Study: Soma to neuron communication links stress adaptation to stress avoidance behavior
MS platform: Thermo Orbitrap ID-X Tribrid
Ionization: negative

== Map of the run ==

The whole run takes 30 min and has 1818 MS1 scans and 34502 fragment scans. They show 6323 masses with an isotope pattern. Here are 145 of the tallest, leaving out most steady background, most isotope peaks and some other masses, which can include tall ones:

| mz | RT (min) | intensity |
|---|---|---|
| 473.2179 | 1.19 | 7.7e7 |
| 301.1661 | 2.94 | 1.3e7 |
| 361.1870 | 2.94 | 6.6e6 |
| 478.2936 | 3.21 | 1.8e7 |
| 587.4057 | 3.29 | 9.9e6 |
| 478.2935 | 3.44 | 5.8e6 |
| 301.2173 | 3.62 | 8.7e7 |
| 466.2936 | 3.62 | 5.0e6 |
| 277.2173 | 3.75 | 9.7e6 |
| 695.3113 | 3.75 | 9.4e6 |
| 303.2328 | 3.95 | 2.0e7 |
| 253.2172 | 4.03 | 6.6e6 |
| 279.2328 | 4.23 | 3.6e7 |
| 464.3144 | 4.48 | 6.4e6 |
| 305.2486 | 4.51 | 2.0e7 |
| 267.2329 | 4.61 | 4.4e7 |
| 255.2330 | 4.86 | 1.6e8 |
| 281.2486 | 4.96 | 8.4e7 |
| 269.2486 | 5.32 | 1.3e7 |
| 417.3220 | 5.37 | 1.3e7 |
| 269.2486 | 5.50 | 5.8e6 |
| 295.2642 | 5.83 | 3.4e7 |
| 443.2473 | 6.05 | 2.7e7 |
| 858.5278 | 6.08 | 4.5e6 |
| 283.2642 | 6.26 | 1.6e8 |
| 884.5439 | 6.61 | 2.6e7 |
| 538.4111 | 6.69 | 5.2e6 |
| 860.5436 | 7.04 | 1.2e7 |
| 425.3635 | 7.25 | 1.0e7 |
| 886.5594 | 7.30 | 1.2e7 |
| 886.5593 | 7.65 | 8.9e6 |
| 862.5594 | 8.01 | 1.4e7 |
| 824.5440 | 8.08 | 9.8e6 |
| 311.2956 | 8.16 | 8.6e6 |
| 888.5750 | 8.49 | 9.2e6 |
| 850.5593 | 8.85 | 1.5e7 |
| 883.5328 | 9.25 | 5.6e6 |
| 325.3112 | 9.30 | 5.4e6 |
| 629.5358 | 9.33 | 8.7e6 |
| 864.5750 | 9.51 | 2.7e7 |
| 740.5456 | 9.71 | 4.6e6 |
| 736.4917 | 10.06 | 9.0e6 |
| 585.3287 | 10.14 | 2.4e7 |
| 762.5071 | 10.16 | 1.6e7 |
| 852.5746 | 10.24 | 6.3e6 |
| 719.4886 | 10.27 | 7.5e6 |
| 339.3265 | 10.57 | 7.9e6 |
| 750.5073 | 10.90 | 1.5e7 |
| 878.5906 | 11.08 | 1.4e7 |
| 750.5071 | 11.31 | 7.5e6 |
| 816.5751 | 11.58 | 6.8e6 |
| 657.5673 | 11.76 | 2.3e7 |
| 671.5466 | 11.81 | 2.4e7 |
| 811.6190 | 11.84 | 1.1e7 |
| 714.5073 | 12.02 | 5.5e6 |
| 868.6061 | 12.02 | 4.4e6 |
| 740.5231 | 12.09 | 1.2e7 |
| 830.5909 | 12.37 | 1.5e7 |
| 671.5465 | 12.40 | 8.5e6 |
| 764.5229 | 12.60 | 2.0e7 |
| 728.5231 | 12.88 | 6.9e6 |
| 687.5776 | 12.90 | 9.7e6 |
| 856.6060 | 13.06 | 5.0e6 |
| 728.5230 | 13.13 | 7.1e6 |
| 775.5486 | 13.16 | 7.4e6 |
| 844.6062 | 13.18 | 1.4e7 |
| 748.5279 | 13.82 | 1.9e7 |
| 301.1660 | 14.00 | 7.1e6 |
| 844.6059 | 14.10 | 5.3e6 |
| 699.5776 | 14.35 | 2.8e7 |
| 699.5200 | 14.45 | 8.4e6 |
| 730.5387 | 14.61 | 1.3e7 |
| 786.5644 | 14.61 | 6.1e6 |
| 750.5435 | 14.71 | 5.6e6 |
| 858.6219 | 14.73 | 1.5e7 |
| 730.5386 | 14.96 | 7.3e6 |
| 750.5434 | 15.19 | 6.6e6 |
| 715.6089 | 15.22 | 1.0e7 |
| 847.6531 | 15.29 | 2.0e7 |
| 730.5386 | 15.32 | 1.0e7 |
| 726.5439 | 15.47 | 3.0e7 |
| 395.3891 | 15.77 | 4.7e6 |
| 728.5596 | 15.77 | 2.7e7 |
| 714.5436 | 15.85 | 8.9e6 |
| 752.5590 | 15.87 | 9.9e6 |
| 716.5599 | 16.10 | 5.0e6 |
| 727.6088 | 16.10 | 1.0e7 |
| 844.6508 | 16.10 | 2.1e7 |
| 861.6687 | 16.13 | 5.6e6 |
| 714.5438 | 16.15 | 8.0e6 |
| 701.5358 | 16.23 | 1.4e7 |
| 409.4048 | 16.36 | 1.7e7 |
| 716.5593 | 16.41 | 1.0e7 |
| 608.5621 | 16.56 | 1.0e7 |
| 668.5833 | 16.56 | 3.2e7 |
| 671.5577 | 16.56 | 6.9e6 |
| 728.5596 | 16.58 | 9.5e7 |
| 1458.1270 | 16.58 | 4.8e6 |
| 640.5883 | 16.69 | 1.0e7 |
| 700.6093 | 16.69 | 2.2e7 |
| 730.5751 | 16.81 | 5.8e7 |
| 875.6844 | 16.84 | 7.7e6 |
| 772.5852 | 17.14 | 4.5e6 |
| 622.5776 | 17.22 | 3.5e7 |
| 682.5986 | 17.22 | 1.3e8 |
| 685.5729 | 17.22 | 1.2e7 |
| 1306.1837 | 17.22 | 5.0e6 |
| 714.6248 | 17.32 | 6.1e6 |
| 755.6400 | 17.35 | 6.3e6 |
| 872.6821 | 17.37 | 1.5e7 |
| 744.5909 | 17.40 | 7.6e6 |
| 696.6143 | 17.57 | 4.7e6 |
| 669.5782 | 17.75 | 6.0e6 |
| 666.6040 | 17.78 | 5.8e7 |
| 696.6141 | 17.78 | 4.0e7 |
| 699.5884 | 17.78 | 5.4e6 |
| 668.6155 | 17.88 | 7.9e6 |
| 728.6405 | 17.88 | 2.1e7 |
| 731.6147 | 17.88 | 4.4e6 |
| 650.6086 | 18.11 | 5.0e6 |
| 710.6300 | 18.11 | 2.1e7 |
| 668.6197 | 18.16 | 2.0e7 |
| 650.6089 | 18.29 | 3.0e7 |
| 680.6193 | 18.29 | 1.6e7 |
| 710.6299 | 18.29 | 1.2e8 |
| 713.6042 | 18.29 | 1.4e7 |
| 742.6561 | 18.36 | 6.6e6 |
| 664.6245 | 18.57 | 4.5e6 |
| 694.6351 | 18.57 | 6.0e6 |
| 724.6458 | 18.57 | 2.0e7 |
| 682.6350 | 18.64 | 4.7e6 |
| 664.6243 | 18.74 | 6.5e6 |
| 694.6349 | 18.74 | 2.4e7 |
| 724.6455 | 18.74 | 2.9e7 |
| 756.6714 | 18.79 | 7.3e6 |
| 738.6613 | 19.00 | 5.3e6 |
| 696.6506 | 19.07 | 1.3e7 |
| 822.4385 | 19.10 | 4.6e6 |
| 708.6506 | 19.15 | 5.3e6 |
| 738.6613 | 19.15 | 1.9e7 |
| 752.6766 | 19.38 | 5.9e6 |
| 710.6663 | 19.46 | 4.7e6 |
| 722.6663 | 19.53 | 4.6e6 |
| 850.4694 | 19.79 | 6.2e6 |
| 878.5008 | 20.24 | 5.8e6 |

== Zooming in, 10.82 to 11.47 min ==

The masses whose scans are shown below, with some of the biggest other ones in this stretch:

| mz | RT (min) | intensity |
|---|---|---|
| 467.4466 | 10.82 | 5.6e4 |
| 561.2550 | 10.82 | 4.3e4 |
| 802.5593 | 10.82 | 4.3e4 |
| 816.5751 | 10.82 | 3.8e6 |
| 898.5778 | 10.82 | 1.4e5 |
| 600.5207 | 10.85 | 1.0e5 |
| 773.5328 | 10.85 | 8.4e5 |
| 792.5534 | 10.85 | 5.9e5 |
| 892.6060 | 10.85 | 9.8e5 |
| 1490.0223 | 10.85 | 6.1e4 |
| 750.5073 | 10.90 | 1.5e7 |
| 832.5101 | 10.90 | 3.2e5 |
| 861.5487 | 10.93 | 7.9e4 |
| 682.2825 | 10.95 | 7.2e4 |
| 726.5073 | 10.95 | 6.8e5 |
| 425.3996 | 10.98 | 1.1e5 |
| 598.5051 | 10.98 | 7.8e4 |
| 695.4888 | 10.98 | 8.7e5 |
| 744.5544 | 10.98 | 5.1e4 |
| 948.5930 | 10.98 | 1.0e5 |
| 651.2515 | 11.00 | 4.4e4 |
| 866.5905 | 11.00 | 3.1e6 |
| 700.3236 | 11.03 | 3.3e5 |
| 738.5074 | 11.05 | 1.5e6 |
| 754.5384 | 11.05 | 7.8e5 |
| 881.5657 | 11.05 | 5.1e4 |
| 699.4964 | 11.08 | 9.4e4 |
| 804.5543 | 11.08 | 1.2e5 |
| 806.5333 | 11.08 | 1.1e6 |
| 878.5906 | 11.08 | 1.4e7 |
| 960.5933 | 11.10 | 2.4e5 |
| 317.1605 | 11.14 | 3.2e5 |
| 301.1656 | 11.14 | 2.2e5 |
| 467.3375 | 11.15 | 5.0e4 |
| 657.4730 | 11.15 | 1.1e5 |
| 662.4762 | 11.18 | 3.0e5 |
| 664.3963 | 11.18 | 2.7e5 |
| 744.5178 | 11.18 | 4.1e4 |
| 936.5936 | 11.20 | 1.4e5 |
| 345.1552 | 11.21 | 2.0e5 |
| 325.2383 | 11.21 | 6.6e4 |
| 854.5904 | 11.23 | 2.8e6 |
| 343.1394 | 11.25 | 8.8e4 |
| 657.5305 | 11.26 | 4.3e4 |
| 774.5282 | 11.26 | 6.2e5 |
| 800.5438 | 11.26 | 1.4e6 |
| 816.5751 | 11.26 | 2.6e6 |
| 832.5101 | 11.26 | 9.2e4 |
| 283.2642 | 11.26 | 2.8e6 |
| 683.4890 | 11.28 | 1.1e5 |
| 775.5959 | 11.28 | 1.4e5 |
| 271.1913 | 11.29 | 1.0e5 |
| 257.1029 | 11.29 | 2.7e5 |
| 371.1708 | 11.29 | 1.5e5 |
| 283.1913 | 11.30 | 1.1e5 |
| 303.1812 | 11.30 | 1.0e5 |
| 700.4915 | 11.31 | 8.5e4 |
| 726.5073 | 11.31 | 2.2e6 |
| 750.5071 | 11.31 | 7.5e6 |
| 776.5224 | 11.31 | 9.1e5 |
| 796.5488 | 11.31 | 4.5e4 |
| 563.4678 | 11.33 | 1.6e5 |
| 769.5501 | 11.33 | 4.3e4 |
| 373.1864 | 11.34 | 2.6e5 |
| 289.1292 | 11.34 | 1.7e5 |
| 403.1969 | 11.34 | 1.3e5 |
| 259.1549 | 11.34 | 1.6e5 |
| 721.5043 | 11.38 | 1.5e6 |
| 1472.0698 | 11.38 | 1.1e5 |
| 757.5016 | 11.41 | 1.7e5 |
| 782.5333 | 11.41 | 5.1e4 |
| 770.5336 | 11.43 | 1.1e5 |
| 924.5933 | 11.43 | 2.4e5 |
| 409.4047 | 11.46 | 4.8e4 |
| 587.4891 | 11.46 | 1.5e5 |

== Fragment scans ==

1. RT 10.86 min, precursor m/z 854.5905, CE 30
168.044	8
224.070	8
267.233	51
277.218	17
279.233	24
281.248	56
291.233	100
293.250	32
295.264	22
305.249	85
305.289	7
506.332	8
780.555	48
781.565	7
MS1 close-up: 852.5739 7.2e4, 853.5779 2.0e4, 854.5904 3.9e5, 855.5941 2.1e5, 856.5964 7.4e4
Level 3: PC 37:4 | C45H82NO8P | [M+CH3COO]-. Sum composition; the individual chains are not resolved.
Peak formulas, by exact mass: m/z 168.044 C4H11NO4P- | m/z 224.070 C7H15NO5P- | m/z 267.233 C17H31O2- | m/z 277.218 C18H29O2- | m/z 279.233 C18H31O2- | m/z 281.248 C18H33O2- | m/z 291.233 C19H31O2- | m/z 295.264 C19H35O2- | m/z 305.249 C20H33O2- | m/z 780.555 C44H79NO8P- (loss of C3H6O2)

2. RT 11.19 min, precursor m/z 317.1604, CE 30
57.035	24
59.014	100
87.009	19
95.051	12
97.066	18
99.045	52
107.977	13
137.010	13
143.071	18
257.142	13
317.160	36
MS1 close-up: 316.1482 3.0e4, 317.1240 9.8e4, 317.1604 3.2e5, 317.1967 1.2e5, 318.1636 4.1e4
The ion is C15H25O7-.
Peak formulas, by exact mass: m/z 57.035 C3H5O- | m/z 59.014 C2H3O2- | m/z 87.009 C3H3O3- | m/z 97.066 C6H9O- | m/z 99.045 C5H7O2- | m/z 137.010 C3H5O6- | m/z 143.071 C7H11O3- | m/z 317.160 C15H25O7- precursor

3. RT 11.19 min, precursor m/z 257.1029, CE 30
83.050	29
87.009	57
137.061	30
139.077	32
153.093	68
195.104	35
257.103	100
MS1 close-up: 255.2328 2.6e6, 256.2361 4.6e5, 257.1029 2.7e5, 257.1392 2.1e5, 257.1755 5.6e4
The ion is C12H17O6-.
Peak formulas, by exact mass: m/z 83.050 C5H7O- | m/z 87.009 C3H3O3- | m/z 137.061 C8H9O2- | m/z 139.077 C8H11O2- | m/z 153.093 C9H13O2- | m/z 195.104 C11H15O3- (loss of CH2O3) | m/z 257.103 C12H17O6- precursor
Possible structures for C12H18O6 [M-H]- (probability): 8-methoxy-3,6,6-trimethyl-2,7,8-trioxooctanoic acid, COC(=O)C(=O)C(C)(C)CCC(C)C(=O)C(=O)O, p=0.08 | CC1CC2OC2CC1CC(O)(CC(=O)O)C(=O)O, p=0.04 | none of these, p=0.88

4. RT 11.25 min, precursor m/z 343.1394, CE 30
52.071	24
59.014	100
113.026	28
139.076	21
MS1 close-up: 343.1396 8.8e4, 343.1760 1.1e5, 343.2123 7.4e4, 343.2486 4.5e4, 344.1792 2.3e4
The ion is C16H23O8-.
Peak formulas, by exact mass: m/z 59.014 C2H3O2- | m/z 139.076 C8H11O2-

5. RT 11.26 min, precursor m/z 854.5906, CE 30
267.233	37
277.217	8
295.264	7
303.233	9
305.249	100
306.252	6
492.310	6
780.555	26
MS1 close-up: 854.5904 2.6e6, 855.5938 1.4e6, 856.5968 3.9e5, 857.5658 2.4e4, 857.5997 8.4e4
Level 3: PC 17:1_20:3 | C45H82NO8P | [M+CH3COO]-.
Peak formulas, by exact mass: m/z 267.233 C17H31O2- | m/z 277.217 C18H29O2- | m/z 295.264 C19H35O2- | m/z 303.233 C20H31O2- | m/z 305.249 C20H33O2- | m/z 492.310 C24H47NO7P- | m/z 780.555 C44H79NO8P- (loss of C3H6O2)

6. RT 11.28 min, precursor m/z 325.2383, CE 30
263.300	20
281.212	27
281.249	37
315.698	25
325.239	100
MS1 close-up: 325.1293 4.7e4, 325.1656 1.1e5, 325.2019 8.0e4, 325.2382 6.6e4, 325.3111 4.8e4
The ion is C19H33O4-.
Peak formulas, by exact mass: m/z 281.212 C17H29O3- (loss of C2H4O) | m/z 281.249 C18H33O2- (loss of CO2) | m/z 325.239 C19H33O4- precursor

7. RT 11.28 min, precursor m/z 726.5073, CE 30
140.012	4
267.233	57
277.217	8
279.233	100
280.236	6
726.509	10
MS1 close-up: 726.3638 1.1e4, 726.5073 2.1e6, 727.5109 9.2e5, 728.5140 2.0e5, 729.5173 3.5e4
[M-H]- of PE 17:1_18:2, C40H74NO8P (rule-based lipid annotation).
Peak formulas, by exact mass: m/z 140.012 C2H7NO4P- | m/z 267.233 C17H31O2- | m/z 277.217 C18H29O2- | m/z 279.233 C18H31O2- | m/z 726.509 C40H73NO8P- precursor

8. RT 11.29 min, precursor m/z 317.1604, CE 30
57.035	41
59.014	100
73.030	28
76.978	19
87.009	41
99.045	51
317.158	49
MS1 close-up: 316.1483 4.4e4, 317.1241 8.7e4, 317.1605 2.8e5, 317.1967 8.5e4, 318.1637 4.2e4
The ion is C15H25O7-.
Peak formulas, by exact mass: m/z 57.035 C3H5O- | m/z 59.014 C2H3O2- | m/z 73.030 C3H5O2- | m/z 87.009 C3H3O3- | m/z 99.045 C5H7O2- | m/z 317.158 C15H25O7- precursor

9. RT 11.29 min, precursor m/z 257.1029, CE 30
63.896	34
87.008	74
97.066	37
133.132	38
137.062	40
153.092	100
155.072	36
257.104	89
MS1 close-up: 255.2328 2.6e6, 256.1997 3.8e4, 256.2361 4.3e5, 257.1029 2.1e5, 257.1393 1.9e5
The ion is C12H17O6-.
Peak formulas, by exact mass: m/z 87.008 C3H3O3- | m/z 97.066 C6H9O- | m/z 137.062 C8H9O2- | m/z 153.092 C9H13O2- | m/z 155.072 C8H11O3- | m/z 257.104 C12H17O6- precursor

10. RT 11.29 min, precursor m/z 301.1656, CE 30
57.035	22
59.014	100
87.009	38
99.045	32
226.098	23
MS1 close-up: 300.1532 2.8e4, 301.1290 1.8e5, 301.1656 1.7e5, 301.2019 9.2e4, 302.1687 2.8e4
The ion is C15H25O6-.
Peak formulas, by exact mass: m/z 57.035 C3H5O- | m/z 59.014 C2H3O2- | m/z 87.009 C3H3O3- | m/z 99.045 C5H7O2-

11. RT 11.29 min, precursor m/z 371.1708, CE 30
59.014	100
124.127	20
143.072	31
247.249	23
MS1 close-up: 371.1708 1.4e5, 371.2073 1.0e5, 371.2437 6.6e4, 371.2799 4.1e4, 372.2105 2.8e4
The ion is C18H27O8-.
Peak formulas, by exact mass: m/z 59.014 C2H3O2- | m/z 143.072 C7H11O3-

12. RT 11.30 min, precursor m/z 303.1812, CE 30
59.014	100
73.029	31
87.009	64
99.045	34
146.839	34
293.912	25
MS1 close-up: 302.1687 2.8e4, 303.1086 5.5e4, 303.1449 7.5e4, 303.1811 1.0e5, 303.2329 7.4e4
The ion is C15H27O6-.
Peak formulas, by exact mass: m/z 59.014 C2H3O2- | m/z 73.029 C3H5O2- | m/z 87.009 C3H3O3- | m/z 99.045 C5H7O2-

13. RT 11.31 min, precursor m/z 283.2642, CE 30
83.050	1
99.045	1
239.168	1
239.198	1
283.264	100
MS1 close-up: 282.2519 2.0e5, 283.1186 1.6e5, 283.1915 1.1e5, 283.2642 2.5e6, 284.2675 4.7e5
The ion is C18H35O2-. Possibly formed in the source.
Peak formulas, by exact mass: m/z 83.050 C5H7O- | m/z 99.045 C5H7O2- | m/z 283.264 C18H35O2- precursor

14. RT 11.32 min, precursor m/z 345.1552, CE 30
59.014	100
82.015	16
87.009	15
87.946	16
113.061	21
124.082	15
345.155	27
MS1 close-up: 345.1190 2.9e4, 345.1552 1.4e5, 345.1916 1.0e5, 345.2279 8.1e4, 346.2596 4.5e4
The ion is C16H25O8-.
Peak formulas, by exact mass: m/z 59.014 C2H3O2- | m/z 87.009 C3H3O3- | m/z 113.061 C6H9O2- | m/z 345.155 C16H25O8- precursor

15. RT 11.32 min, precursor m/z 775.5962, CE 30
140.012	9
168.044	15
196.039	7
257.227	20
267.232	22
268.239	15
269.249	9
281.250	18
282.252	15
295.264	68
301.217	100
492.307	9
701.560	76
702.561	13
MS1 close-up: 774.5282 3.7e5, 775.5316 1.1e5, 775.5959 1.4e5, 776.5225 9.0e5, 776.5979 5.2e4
[M+CH3COO]- of SM 35:1;O2, C40H81N2O6P.
Peak formulas, by exact mass: m/z 140.012 C2H7NO4P- | m/z 168.044 C4H11NO4P- | m/z 196.039 C5H11NO5P- | m/z 257.227 C19H29- | m/z 267.232 C17H31O2- | m/z 269.249 C17H33O2- | m/z 281.250 C18H33O2- | m/z 295.264 C19H35O2- | m/z 301.217 C20H29O2- | m/z 701.560 C39H78N2O6P- (loss of C3H6O2)

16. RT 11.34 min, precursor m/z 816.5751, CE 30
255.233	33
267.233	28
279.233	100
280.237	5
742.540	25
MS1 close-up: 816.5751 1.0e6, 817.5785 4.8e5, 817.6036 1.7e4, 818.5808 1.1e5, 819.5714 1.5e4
Fragments are those of a phosphatidylcholine. Mass fits PC 34:2, C42H80NO8P, as [M+CH3COO]-.
Peak formulas, by exact mass: m/z 255.233 C16H31O2- | m/z 267.233 C17H31O2- | m/z 279.233 C18H31O2- | m/z 742.540 C41H77NO8P- (loss of C3H6O2)

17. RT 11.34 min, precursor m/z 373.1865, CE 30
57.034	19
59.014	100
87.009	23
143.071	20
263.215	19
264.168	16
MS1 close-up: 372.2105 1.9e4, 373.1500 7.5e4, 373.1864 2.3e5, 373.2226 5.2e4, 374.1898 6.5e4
The ion is C18H29O8-.
Peak formulas, by exact mass: m/z 57.034 C3H5O- | m/z 59.014 C2H3O2- | m/z 87.009 C3H3O3- | m/z 143.071 C7H11O3-

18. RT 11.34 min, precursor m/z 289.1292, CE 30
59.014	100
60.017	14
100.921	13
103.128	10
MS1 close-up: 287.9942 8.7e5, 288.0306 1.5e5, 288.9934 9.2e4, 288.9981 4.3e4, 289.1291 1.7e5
The ion is C13H21O7-.
Peak formulas, by exact mass: m/z 59.014 C2H3O2-

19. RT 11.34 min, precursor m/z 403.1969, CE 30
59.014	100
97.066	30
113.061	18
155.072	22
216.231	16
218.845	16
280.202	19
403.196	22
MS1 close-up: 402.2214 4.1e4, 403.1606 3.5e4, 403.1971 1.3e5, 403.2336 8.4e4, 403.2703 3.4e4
The ion is C19H31O9-.
Peak formulas, by exact mass: m/z 59.014 C2H3O2- | m/z 97.066 C6H9O- | m/z 113.061 C6H9O2- | m/z 155.072 C8H11O3- | m/z 403.196 C19H31O9- precursor

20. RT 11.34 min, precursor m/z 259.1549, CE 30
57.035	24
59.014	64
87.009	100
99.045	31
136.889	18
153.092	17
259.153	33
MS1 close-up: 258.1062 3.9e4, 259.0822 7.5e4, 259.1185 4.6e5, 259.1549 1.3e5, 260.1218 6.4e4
The ion is C13H23O5-.
Peak formulas, by exact mass: m/z 57.035 C3H5O- | m/z 59.014 C2H3O2- | m/z 87.009 C3H3O3- | m/z 99.045 C5H7O2- | m/z 153.092 C9H13O2- | m/z 259.153 C13H23O5- precursor

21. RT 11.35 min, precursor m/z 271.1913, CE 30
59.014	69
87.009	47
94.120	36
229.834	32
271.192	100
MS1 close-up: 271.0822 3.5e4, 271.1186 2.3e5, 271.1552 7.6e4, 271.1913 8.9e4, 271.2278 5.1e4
The ion is C15H27O4-.
Peak formulas, by exact mass: m/z 59.014 C2H3O2- | m/z 87.009 C3H3O3- | m/z 271.192 C15H27O4- precursor

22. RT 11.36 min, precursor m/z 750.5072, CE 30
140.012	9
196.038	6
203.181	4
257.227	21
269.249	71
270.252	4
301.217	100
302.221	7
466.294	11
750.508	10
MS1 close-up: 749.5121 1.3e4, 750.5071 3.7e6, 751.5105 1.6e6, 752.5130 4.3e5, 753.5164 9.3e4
Fragments are those of a phosphatidylethanolamine. Mass fits PE 17:0_20:5, C42H74NO8P, as [M-H]-. Double-bond positions are not determined.
Peak formulas, by exact mass: m/z 140.012 C2H7NO4P- | m/z 196.038 C5H11NO5P- | m/z 203.181 C15H23- | m/z 257.227 C19H29- | m/z 269.249 C17H33O2- | m/z 301.217 C20H29O2- | m/z 466.294 C22H45NO7P- | m/z 750.508 C42H73NO8P- precursor

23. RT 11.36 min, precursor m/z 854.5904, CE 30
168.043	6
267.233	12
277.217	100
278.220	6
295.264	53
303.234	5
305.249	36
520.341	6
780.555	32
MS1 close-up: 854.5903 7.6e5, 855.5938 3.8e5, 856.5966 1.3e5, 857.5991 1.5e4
Fragments are those of a phosphatidylcholine. Mass fits PC 18:3_19:1, C45H82NO8P, as [M+CH3COO]-. Chain lengths come from the fragments; sn-positions and double-bond positions are open.
Peak formulas, by exact mass: m/z 168.043 C4H11NO4P- | m/z 267.233 C17H31O2- | m/z 277.217 C18H29O2- | m/z 295.264 C19H35O2- | m/z 303.234 C20H31O2- | m/z 305.249 C20H33O2- | m/z 520.341 C26H51NO7P- | m/z 780.555 C44H79NO8P- (loss of C3H6O2)

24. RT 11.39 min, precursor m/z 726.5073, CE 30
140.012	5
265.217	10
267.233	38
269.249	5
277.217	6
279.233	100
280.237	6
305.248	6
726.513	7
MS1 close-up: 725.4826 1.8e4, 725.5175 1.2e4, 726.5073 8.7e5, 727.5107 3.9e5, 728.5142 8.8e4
[M-H]- of PE 17:1_18:2, C40H74NO8P (rule-based lipid annotation). Double-bond positions are not determined.
Peak formulas, by exact mass: m/z 140.012 C2H7NO4P- | m/z 265.217 C17H29O2- | m/z 267.233 C17H31O2- | m/z 269.249 C17H33O2- | m/z 277.217 C18H29O2- | m/z 279.233 C18H31O2- | m/z 305.248 C20H33O2- | m/z 726.513 C40H73NO8P- precursor

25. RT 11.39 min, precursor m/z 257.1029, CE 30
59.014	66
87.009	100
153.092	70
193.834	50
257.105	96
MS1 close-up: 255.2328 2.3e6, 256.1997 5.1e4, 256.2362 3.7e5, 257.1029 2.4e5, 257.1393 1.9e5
The ion is C12H17O6-.
Peak formulas, by exact mass: m/z 59.014 C2H3O2- | m/z 87.009 C3H3O3- | m/z 153.092 C9H13O2- | m/z 257.105 C12H17O6- precursor

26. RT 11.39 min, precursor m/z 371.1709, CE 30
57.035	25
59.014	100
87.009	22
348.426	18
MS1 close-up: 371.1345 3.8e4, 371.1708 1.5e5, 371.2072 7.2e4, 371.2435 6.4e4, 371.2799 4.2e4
The ion is C18H27O8-.
Peak formulas, by exact mass: m/z 57.035 C3H5O- | m/z 59.014 C2H3O2- | m/z 87.009 C3H3O3-

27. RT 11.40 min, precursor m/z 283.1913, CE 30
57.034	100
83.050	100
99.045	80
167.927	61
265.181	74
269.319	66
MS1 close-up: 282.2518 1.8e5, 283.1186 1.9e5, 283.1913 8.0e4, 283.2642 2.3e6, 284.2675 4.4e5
The ion is C16H27O4-.
Peak formulas, by exact mass: m/z 57.034 C3H5O- | m/z 83.050 C5H7O- | m/z 99.045 C5H7O2- | m/z 265.181 C16H25O3- (loss of H2O)
Possible structures for C16H28O4 [M-H]- (probability): 12-(3-acetyloxiran-2-yl)dodecanoic acid, CC(=O)C1OC1CCCCCCCCCCCC(=O)O, p=0.22 | none of these, p=0.78

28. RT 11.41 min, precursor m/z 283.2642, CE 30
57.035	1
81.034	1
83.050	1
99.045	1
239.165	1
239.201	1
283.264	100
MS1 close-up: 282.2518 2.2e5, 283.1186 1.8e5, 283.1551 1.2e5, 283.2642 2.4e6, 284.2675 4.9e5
C18H35O2-; most likely C18H36O2 as [M-H]-. No structure assigned. Likely class: Fatty Acyls.
Peak formulas, by exact mass: m/z 57.035 C3H5O- | m/z 81.034 C5H5O- | m/z 83.050 C5H7O- | m/z 99.045 C5H7O2- | m/z 239.201 C15H27O2- (loss of C3H8) | m/z 283.264 C18H35O2- precursor

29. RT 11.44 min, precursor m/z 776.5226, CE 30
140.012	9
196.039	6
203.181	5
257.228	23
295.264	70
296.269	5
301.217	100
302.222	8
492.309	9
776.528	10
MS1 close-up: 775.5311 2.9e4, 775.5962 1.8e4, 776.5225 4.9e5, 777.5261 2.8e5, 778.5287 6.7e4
The fragments point to phosphatidylethanolamine: PE 19:1_20:5, C44H76NO8P, [M-H]-. Chain lengths come from the fragments; sn-positions and double-bond positions are open.
Peak formulas, by exact mass: m/z 140.012 C2H7NO4P- | m/z 203.181 C15H23- | m/z 257.228 C19H29- | m/z 295.264 C19H35O2- | m/z 301.217 C20H29O2- | m/z 492.309 C24H47NO7P- | m/z 776.528 C44H75NO8P- precursor

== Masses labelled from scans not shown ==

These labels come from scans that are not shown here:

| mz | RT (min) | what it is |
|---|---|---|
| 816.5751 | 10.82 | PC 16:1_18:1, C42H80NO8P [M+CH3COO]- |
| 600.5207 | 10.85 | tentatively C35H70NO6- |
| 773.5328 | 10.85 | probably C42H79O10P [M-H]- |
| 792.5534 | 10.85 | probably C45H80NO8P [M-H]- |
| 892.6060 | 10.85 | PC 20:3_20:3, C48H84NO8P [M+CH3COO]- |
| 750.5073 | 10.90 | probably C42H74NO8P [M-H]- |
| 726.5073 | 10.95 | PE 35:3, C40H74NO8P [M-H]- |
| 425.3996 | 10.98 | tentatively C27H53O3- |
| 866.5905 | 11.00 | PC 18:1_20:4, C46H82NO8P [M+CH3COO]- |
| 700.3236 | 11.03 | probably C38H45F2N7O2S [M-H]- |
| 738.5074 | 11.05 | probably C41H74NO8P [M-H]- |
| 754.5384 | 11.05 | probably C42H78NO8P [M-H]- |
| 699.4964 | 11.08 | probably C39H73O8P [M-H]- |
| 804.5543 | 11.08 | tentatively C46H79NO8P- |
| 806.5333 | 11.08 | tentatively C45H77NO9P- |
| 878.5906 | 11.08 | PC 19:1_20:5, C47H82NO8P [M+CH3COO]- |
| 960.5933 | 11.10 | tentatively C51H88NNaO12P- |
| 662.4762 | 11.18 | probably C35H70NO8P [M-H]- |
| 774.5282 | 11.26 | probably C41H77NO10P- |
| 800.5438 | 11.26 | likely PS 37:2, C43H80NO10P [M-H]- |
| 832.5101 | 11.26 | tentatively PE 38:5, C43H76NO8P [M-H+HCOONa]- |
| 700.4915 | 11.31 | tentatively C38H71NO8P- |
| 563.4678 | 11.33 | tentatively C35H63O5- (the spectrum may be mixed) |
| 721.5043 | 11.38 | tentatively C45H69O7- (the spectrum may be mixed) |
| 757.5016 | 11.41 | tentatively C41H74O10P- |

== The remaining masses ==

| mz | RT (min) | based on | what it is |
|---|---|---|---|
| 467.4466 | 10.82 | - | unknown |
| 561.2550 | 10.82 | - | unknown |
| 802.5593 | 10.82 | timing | probably [M+HCOO]- of the molecule that gives 816.5751 (PC 16:1_18:1) |
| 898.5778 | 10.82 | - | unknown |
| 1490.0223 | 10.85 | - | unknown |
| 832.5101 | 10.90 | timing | probably [M-H+CH3COONa]- of the molecule that gives 750.5073 (C42H74NO8P) |
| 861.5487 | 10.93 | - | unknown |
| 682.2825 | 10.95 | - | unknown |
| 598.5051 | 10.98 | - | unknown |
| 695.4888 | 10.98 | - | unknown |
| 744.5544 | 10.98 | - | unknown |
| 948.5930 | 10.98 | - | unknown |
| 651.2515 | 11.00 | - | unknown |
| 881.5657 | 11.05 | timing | probably [M+NO3]- of the molecule that gives 878.5906 (PC 19:1_20:5) |
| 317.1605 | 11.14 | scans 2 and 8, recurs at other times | C15H25O7- (perhaps background, or a peak's tail) |
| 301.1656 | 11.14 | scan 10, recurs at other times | C15H25O6- (perhaps background, or a peak's tail) |
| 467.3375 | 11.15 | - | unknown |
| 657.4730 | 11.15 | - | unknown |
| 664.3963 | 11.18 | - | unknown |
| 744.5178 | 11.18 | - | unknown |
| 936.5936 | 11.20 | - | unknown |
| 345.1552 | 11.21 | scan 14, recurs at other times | C16H25O8- (perhaps background, or a peak's tail) |
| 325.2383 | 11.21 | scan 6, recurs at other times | C19H33O4- (perhaps background, or a peak's tail) |
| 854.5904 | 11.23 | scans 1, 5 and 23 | PC 37:4, C45H82NO8P [M+CH3COO]- |
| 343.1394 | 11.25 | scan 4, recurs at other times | C16H23O8- (perhaps background, or a peak's tail) |
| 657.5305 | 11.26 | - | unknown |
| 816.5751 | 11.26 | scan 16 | PC 34:2, C42H80NO8P [M+CH3COO]- |
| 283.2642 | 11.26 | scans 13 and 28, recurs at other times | probably C18H36O2 [M-H]- (perhaps background, or a peak's tail) |
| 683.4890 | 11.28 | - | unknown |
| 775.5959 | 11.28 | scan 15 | SM 35:1;O2, C40H81N2O6P [M+CH3COO]- |
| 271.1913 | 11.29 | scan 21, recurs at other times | C15H27O4- (perhaps background, or a peak's tail) |
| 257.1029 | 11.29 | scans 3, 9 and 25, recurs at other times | C12H17O6- (perhaps background, or a peak's tail) |
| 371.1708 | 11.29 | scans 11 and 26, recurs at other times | C18H27O8- (perhaps background, or a peak's tail) |
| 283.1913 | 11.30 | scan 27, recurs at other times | C16H27O4- (perhaps background, or a peak's tail) |
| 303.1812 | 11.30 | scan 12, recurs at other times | C15H27O6- (perhaps background, or a peak's tail) |
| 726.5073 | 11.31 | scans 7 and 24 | PE 17:1_18:2, C40H74NO8P [M-H]- |
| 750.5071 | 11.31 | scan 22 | PE 17:0_20:5, C42H74NO8P [M-H]- |
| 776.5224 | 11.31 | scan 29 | PE 19:1_20:5, C44H76NO8P [M-H]- |
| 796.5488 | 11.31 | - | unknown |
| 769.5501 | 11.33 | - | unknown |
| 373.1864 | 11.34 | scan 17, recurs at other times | C18H29O8- (perhaps background, or a peak's tail) |
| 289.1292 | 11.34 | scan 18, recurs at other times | C13H21O7- (perhaps background, or a peak's tail) |
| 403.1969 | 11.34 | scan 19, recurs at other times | C19H31O9- (perhaps background, or a peak's tail) |
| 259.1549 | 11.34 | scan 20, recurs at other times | C13H23O5- (perhaps background, or a peak's tail) |
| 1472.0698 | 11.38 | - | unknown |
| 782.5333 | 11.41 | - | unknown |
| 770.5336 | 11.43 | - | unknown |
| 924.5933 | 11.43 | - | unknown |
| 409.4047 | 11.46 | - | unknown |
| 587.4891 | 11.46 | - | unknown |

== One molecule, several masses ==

- At 10.82 min, 2 masses probably come from one molecule, PC 16:1_18:1 (C42H80NO8P): 816.5751 [M+CH3COO]- and 802.5593 [M+HCOO]-.
- At 10.90 min, 2 masses probably come from one molecule, C42H74NO8P: 750.5073 [M-H]- and 832.5101 [M-H+CH3COONa]-.
- At 11.08 min, 2 masses probably come from one molecule, PC 19:1_20:5 (C47H82NO8P): 878.5906 [M+CH3COO]- and 881.5657 [M+NO3]-.